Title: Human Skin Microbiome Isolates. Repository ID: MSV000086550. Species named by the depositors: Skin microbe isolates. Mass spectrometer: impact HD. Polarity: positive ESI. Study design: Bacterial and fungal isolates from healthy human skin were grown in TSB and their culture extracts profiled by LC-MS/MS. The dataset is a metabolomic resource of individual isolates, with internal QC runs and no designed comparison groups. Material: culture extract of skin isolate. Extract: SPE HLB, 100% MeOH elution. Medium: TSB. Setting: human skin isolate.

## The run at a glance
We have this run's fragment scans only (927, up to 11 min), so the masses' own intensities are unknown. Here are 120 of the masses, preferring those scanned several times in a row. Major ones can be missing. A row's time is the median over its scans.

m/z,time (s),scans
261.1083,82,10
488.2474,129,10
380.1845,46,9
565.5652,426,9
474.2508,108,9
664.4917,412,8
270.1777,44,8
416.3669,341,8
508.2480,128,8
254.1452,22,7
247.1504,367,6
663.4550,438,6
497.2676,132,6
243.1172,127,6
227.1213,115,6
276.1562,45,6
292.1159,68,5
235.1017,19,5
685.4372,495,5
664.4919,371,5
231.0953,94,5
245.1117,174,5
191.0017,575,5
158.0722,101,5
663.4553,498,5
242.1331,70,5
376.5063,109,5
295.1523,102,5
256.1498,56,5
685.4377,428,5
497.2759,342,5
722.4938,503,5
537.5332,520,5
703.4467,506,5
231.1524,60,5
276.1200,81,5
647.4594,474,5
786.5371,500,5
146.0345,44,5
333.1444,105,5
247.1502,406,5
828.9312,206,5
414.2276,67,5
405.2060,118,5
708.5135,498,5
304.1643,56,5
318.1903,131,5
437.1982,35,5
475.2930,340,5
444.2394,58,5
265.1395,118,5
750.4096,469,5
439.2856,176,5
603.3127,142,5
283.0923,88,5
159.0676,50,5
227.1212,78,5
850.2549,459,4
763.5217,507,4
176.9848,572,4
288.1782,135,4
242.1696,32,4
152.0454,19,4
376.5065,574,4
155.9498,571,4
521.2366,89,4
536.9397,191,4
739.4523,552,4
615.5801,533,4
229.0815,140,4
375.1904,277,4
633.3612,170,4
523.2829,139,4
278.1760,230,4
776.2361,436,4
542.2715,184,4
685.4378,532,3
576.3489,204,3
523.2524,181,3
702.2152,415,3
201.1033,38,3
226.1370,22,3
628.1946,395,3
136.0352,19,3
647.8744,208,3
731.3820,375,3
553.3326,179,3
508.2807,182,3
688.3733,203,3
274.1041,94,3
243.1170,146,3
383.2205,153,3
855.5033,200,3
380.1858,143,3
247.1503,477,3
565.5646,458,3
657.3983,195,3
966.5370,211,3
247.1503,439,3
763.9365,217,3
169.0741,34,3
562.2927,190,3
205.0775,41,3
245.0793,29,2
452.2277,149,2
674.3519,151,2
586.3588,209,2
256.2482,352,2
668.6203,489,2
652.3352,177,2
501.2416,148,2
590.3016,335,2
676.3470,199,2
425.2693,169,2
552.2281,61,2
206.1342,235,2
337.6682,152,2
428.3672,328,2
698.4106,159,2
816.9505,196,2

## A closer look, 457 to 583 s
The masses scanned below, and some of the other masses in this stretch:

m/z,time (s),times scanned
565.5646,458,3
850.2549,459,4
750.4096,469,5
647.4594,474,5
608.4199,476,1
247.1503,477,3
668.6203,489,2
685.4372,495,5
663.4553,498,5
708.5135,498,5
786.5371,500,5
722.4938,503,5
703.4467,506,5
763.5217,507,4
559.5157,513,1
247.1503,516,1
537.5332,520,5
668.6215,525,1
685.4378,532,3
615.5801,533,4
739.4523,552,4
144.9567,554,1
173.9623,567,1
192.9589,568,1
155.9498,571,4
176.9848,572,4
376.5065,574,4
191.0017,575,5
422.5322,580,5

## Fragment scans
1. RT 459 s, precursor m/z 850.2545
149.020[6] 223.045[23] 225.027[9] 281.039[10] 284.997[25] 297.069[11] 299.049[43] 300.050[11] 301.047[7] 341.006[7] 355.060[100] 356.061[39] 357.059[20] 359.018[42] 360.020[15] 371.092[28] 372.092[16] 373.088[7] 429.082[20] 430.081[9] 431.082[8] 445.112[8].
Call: Tentative composition C42H44NO18+. This ion alone may not settle the call.
Peaks: 445.112 C22H21O10+ | 431.082 C17H19O13+ | 430.081 C13H20NO15+ | 429.082 C21H17O10+ | 372.092 C15H18NO10+ | 371.092 C23H15O5+ | 284.997 C6H7NO12+• | 223.045 C7H11O8+

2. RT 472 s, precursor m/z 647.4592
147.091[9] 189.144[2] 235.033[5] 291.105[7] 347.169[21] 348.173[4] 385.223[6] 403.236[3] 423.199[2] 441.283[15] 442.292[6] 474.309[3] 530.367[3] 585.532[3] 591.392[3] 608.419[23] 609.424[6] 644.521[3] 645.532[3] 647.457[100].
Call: Tentative composition C42H64O3P+. This spectrum alone may not be enough to confirm it.

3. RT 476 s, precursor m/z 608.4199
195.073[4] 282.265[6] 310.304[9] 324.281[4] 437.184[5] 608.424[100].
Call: Tentative composition C31H64NO6P2+. A better scan would help confirm this.

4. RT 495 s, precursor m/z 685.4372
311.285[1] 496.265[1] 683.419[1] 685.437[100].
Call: The ion is C42H63NaO4P+. This ion alone may not settle the call.

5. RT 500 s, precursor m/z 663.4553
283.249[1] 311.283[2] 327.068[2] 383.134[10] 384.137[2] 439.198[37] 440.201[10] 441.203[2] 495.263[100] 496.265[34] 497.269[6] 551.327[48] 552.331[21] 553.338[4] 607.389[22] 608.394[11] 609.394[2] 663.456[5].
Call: Putatively Tris(2,4-di-tert-butylphenyl)phosphate (C42H63O4P, [M+H]+): c1(C(C)(C)C)ccc(OP(=O)(Oc2ccc(C(C)(C)C)cc2C(C)(C)C)Oc2ccc(C(C)(C)C)cc2C(C)(C)C)c(C(C)(C)C)c1.
Peaks: 663.456 C42H64O4P+ precursor | 607.389 C38H56O4P+ (C4H8 lost) | 551.327 C34H48O4P+

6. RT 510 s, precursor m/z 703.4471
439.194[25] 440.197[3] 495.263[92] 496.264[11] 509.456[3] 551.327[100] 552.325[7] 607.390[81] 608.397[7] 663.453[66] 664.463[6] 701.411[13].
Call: Tentative composition C42H65NaO5P+.
Peaks: 495.263 C28H41NaO4P+

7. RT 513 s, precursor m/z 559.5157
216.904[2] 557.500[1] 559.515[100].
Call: Likely inorganic or metal-containing ion. A better scan would help confirm this.

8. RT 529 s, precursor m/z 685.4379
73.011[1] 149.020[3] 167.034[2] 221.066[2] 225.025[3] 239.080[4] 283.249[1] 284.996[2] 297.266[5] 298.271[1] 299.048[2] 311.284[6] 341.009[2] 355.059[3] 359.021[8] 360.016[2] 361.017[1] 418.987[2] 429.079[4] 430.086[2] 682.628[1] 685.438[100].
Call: Tentative composition C42H63NaO4P+. This ion alone may not settle the call.

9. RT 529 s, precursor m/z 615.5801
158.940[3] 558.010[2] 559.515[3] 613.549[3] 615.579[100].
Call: Likely inorganic or metal-containing ion.

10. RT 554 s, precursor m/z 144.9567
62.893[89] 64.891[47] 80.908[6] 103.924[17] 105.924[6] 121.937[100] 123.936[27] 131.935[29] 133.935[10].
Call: Likely inorganic or metal-containing ion.

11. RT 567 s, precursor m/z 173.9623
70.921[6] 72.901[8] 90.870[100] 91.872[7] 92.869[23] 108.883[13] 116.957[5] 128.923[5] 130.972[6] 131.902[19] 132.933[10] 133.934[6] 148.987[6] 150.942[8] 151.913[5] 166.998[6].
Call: Likely inorganic or metal-containing ion.

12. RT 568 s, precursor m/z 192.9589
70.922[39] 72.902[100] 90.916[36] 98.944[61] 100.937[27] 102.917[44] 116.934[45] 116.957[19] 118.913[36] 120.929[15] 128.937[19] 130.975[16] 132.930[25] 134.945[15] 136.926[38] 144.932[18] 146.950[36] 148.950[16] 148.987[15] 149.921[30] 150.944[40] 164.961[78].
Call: Likely inorganic or metal-containing ion.

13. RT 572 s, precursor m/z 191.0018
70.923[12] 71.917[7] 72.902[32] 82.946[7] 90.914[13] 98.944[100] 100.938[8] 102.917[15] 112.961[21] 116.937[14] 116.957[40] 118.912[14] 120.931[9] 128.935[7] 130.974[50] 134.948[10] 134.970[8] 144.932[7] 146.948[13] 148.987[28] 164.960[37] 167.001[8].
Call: Likely inorganic or metal-containing ion.

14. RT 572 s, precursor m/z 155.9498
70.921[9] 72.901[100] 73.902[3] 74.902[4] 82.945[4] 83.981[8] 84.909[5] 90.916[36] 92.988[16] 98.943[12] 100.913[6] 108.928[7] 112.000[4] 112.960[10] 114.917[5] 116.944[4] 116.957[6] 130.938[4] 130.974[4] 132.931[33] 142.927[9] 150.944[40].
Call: Likely inorganic or metal-containing ion.

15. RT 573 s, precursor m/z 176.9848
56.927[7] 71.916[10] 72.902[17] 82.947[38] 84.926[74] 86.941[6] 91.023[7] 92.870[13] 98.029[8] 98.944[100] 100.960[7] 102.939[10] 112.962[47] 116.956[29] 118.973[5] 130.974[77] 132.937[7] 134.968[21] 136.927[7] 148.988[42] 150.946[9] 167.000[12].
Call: Likely inorganic or metal-containing ion.

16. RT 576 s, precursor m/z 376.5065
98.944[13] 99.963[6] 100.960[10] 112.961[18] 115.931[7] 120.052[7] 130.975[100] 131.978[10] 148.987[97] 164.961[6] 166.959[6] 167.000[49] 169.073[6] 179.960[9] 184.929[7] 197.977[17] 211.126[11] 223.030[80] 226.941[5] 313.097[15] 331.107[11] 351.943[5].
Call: Likely inorganic or metal-containing ion. A better scan would help confirm this.

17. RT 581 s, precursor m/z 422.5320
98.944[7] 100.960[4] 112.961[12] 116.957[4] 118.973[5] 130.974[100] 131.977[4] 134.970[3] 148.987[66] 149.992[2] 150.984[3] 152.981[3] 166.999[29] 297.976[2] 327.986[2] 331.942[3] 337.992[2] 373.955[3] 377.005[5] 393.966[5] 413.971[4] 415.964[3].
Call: Likely inorganic or metal-containing ion.

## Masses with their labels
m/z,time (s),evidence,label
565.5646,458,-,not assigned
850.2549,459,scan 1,tentatively C42H44NO18+
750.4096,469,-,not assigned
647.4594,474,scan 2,tentatively C42H64O3P+
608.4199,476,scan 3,tentatively C31H64NO6P2+
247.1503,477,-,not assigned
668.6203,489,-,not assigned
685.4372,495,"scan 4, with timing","probably [M+Na]+ of the molecule that gives 663.4553 (putatively Tris(2,4-di-tert-butylphenyl)phosphate), usually a lab contaminant"
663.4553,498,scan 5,"putatively Tris(2,4-di-tert-butylphenyl)phosphate, C42H63O4P [M+H]+, usually a lab contaminant"
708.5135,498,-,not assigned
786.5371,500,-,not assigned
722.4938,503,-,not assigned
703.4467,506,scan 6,tentatively C42H65NaO5P+
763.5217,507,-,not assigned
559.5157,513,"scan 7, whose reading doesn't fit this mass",not assigned
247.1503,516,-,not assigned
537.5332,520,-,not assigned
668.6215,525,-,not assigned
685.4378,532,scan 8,tentatively C42H63NaO4P+
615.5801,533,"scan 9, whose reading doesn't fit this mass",not assigned
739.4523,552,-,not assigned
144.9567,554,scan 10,probably an inorganic or metal-containing ion
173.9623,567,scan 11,probably an inorganic or metal-containing ion
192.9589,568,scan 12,probably an inorganic or metal-containing ion
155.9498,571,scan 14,probably an inorganic or metal-containing ion
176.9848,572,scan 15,probably an inorganic or metal-containing ion
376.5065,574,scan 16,probably an inorganic or metal-containing ion
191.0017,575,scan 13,probably an inorganic or metal-containing ion
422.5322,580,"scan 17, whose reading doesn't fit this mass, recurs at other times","not assigned (perhaps background, or a peak's tail)"

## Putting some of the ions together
- At 498 s, 2 masses probably come from one molecule, putatively Tris(2,4-di-tert-butylphenyl)phosphate (C42H63O4P), usually a lab contaminant: 663.4553 [M+H]+ and 685.4372 [M+Na]+.